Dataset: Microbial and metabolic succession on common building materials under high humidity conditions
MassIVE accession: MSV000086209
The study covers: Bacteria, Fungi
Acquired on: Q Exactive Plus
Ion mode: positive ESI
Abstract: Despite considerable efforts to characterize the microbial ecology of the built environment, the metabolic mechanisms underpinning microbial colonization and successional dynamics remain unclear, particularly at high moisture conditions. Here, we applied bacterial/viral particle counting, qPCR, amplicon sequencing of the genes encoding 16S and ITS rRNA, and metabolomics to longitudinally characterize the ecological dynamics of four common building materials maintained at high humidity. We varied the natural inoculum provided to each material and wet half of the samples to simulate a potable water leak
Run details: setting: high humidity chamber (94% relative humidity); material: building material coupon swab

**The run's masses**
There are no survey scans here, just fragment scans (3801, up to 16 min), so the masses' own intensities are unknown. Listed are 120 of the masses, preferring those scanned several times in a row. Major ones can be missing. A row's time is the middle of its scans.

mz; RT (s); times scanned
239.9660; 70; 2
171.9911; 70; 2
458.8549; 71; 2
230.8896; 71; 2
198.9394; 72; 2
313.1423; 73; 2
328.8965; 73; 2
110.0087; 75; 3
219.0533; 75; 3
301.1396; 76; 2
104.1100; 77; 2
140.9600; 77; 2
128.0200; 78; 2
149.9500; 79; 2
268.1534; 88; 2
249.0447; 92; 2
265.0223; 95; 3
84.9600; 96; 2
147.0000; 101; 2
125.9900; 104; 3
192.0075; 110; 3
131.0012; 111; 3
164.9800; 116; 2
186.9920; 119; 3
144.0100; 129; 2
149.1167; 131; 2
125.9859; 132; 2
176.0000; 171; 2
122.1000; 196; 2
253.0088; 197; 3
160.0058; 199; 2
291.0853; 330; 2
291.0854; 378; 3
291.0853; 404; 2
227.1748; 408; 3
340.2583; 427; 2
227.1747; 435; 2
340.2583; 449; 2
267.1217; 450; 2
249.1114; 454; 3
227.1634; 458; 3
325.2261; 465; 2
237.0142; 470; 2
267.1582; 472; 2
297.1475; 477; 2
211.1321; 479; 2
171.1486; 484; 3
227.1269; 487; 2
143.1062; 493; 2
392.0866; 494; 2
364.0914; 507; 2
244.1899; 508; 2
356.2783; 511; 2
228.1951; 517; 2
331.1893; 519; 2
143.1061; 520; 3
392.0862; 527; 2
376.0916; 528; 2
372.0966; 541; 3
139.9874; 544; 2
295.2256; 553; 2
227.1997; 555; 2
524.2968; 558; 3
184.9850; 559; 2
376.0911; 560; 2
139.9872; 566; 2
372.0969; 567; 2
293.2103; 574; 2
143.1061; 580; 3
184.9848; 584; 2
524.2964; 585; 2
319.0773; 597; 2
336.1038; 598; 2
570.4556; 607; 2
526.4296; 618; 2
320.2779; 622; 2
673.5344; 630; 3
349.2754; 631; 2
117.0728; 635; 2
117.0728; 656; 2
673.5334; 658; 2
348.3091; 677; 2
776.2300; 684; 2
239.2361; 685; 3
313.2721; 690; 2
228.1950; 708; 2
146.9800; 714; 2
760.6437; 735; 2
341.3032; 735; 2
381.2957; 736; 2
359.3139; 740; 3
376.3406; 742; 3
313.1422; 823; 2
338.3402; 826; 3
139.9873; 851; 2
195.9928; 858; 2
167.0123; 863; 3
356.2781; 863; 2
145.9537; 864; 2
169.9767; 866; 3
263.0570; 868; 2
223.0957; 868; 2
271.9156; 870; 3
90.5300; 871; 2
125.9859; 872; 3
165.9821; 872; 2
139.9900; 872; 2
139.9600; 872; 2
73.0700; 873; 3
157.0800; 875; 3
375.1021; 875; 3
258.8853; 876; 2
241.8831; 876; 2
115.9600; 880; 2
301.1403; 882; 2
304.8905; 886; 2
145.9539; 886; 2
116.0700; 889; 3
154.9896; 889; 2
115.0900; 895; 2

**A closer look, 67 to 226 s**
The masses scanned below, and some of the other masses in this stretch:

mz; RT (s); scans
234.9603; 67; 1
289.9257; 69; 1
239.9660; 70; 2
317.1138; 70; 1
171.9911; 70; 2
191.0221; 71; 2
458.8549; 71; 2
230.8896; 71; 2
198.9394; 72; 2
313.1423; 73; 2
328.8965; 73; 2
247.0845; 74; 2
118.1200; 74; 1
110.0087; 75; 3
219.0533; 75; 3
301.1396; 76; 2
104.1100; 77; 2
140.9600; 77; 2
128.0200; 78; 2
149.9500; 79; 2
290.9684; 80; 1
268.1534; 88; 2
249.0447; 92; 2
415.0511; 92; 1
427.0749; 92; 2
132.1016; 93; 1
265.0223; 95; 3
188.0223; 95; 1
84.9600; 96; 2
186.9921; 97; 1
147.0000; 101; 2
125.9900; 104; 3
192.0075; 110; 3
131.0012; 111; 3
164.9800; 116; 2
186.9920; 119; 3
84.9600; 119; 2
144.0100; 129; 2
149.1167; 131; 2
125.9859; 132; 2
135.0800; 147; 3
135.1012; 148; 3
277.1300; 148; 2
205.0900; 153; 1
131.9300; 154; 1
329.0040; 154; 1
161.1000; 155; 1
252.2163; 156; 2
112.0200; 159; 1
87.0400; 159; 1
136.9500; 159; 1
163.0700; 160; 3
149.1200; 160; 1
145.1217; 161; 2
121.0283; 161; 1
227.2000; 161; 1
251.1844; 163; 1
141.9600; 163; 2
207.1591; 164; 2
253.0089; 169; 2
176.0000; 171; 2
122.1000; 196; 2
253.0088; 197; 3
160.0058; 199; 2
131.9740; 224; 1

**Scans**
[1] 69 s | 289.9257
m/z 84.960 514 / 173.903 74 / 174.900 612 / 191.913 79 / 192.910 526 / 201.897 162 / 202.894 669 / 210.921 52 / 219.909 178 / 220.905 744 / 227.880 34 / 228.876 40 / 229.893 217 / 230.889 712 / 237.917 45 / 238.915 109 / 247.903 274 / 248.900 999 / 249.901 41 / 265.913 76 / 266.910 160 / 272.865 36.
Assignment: Reads as inorganic or metal-containing ion. (p = 0.80)

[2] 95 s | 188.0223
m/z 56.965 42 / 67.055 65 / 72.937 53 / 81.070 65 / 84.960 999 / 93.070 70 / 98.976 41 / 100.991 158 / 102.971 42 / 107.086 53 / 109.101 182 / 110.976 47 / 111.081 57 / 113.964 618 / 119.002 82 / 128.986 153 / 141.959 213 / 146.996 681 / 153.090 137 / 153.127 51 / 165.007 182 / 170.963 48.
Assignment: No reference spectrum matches. No formula scored well.

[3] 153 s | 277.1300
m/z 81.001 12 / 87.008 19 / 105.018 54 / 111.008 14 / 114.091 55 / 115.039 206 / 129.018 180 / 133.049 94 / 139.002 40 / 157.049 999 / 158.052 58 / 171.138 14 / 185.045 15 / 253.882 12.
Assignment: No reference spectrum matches. No formula scored well. Low-mass fragments fit 115.039 C5H7O3+, 105.018 C3H5O4+.

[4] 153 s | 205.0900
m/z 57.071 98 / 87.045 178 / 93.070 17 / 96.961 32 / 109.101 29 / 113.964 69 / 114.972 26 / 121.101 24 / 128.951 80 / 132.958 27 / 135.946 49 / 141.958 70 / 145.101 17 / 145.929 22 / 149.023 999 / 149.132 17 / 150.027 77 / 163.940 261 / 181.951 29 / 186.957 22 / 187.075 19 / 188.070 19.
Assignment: Ion formula probably C9H17O3S+. This spectrum alone may not be enough to confirm it. Some main peaks are unassigned, so the spectrum may be mixed.

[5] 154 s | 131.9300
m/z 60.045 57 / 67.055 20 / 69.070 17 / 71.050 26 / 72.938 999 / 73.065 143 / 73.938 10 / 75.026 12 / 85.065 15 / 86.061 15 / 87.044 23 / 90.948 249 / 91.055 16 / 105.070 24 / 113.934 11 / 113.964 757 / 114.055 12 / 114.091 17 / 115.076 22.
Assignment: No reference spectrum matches. No formula scored well.

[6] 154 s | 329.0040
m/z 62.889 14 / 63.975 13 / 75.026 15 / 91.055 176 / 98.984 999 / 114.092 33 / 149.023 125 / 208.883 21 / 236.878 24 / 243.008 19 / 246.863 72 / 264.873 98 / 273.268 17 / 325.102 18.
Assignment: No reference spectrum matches. Ranked ion formulas (unconfirmed): C12H10O9P+, score 0.65. Under C12H10O9P+: assigned product ions: 149.023 C8H5O3+, 98.984 H4O4P+, 91.055 C7H7+.

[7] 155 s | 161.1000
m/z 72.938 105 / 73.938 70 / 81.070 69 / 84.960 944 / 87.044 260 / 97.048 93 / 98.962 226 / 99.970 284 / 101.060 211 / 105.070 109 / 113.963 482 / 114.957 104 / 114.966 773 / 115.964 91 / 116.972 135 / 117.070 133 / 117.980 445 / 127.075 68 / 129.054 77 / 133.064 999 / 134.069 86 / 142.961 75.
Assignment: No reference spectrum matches. No formula scored well.

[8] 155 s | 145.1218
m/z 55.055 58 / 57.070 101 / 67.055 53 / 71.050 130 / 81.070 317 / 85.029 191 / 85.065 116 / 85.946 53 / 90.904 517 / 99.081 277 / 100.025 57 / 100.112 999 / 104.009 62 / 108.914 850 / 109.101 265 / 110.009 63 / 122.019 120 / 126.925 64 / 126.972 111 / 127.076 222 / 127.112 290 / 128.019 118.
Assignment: C8H17O2+; most likely C8H16O2 as [M+H]+. No structure assigned. Some main peaks are unassigned, so the spectrum may be mixed.

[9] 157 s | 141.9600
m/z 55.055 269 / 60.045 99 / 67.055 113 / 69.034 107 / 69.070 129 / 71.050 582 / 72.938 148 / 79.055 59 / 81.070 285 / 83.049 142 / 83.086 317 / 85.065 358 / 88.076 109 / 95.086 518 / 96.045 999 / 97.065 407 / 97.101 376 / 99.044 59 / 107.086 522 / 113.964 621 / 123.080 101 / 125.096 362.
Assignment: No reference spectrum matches. No formula scored well.

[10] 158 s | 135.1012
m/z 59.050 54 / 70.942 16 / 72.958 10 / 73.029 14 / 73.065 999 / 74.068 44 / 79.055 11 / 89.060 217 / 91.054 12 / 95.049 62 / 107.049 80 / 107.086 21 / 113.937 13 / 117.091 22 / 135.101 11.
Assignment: Likely 2-(2-Ethoxyethoxy)ethanol, CCOCCOCCO (C6H14O3, [M+H]+). (p = 0.80). Class: Organooxygen compounds.
Ranked candidates for C6H14O3 [M+H]+: 0.80 2-(2-Ethoxyethoxy)ethanol, CCOCCOCCO; 0.20 something else
Peak formulas, by exact mass: 59.050 = C3H7O+ (C3H8O2 lost); 73.065 = C4H9O+ (*CCOCC); 89.060 = C4H9O2+ (C2H6O lost); 135.101 = C6H15O3+ precursor

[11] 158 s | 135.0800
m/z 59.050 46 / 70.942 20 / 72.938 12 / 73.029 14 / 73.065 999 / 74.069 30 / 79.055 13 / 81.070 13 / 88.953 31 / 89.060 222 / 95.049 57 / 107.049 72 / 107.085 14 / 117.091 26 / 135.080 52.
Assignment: Composition C9H11O+; not identified further.

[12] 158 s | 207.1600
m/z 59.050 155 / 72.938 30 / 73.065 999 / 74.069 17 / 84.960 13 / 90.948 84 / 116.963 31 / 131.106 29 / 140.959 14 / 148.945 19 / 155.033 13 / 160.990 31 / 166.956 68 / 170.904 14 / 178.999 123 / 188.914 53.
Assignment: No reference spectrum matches. No formula scored well. Low-mass fragments fit 73.065 C4H9O+, 59.050 C3H7O+.

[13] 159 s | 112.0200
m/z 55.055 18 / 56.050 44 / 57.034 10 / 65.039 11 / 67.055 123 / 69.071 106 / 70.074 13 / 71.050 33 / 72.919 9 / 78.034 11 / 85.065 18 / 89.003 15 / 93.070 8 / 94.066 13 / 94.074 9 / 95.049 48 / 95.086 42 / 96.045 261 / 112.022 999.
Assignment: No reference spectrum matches. No formula scored well.

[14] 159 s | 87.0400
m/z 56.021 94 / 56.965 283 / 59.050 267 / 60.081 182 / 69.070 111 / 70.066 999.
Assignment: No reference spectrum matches. No formula scored well.

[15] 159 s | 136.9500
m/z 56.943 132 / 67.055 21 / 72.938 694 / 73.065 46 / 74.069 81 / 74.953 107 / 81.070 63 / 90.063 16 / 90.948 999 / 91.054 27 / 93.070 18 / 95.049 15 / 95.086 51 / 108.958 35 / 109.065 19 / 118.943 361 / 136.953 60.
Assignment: Reads as inorganic or metal-containing ion. (p = 0.80)

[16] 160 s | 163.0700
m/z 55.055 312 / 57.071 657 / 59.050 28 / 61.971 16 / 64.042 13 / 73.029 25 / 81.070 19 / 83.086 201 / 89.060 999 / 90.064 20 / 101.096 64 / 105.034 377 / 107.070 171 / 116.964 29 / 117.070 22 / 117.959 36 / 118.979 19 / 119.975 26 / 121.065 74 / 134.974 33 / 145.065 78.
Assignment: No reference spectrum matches. No formula scored well. Low-mass fragments fit 107.070 C4H11O3+, 89.060 C4H9O2+. Often a marker: 89.060 (polyethylene glycol unit); isomers are possible.

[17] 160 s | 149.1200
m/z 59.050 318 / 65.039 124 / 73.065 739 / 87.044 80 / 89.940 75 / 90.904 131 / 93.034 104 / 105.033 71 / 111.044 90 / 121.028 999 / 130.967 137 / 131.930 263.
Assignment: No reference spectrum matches. No formula scored well.

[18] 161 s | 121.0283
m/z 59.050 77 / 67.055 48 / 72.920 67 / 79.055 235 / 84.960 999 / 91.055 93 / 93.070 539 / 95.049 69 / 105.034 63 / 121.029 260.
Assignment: Ion formula probably C7H5O2+. A better scan would help confirm this. Some main peaks are unassigned, so the spectrum may be mixed.

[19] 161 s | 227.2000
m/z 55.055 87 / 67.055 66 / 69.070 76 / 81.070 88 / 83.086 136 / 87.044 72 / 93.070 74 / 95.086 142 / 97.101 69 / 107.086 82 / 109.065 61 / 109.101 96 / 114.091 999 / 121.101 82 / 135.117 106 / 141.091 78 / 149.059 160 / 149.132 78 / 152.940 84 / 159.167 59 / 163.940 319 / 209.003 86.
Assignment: C14H27O2+; most likely C14H26O2 as [M+H]+. No structure assigned. Some main peaks are unassigned, so the spectrum may be mixed.

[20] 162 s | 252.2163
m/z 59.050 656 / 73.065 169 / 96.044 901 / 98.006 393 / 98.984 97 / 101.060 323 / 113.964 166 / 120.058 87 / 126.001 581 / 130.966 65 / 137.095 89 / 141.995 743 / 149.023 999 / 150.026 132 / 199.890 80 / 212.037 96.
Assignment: Ion formula probably C12H30NO4+. This spectrum alone may not be enough to confirm it. Some main peaks are unassigned, so the spectrum may be mixed.

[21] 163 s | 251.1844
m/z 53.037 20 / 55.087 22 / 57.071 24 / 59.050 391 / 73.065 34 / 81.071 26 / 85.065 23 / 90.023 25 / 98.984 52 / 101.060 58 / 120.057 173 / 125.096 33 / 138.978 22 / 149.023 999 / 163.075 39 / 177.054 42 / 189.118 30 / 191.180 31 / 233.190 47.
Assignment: Ion formula probably C12H27O5+. This spectrum alone may not be enough to confirm it. Some main peaks are unassigned, so the spectrum may be mixed.

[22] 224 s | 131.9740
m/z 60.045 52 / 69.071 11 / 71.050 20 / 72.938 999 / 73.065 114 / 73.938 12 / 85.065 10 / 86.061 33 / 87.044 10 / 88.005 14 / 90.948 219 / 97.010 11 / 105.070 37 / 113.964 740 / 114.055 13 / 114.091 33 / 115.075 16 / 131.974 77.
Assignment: Reads as inorganic or metal-containing ion. (p = 0.80)

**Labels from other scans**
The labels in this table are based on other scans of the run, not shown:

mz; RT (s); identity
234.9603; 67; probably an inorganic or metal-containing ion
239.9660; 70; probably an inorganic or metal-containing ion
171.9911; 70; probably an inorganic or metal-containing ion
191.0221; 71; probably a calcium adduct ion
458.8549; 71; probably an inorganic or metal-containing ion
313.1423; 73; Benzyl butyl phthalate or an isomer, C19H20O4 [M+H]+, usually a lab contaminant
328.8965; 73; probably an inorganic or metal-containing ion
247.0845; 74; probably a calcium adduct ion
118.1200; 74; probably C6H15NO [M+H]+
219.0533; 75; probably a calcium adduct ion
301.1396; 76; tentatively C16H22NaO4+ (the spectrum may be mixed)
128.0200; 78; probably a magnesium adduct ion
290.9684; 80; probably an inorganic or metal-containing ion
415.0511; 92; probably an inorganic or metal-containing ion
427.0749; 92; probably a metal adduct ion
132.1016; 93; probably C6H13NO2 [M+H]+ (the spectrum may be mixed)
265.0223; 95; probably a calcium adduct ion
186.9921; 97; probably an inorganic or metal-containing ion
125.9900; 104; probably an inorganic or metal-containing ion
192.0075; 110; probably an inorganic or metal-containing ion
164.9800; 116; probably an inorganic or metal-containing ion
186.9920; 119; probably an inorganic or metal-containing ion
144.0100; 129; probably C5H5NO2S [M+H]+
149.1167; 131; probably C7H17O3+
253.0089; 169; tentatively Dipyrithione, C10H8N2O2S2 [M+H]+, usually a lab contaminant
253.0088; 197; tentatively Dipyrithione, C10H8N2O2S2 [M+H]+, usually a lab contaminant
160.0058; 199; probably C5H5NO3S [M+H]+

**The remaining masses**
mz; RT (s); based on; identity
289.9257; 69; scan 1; probably an inorganic or metal-containing ion
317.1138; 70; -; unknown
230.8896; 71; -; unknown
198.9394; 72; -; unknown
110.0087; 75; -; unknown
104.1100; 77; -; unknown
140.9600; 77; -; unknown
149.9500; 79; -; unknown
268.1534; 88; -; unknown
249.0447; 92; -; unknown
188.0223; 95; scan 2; unknown
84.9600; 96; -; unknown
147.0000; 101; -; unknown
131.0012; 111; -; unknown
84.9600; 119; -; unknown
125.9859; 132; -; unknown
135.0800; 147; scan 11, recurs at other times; probably C9H11O+ (perhaps background, or a peak's tail)
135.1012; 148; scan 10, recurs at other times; likely 2-(2-Ethoxyethoxy)ethanol, C6H14O3 [M+H]+, usually a lab contaminant (perhaps background, or a peak's tail)
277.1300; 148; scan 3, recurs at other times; unknown (perhaps background, or a peak's tail)
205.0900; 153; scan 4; tentatively C9H17O3S+ (the spectrum may be mixed)
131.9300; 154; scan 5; unknown
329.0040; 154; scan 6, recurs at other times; unknown (perhaps background, or a peak's tail)
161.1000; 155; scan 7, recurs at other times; unknown (perhaps background, or a peak's tail)
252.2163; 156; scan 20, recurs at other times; tentatively C12H30NO4+ (the spectrum may be mixed) (perhaps background, or a peak's tail)
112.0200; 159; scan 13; unknown
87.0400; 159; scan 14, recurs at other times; unknown (perhaps background, or a peak's tail)
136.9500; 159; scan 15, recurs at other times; probably an inorganic or metal-containing ion (perhaps background, or a peak's tail)
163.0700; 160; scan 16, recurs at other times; unknown (perhaps background, or a peak's tail)
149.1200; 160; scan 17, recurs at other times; unknown (perhaps background, or a peak's tail)
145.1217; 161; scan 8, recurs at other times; probably C8H16O2 [M+H]+ (the spectrum may be mixed) (perhaps background, or a peak's tail)
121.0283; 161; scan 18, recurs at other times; tentatively C7H5O2+ (the spectrum may be mixed) (perhaps background, or a peak's tail)
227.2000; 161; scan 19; probably C14H26O2 [M+H]+ (the spectrum may be mixed)
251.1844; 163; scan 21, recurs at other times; tentatively C12H27O5+ (the spectrum may be mixed) (perhaps background, or a peak's tail)
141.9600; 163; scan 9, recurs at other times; unknown (perhaps background, or a peak's tail)
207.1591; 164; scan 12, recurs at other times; unknown (perhaps background, or a peak's tail)
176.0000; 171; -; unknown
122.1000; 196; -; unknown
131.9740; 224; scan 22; probably an inorganic or metal-containing ion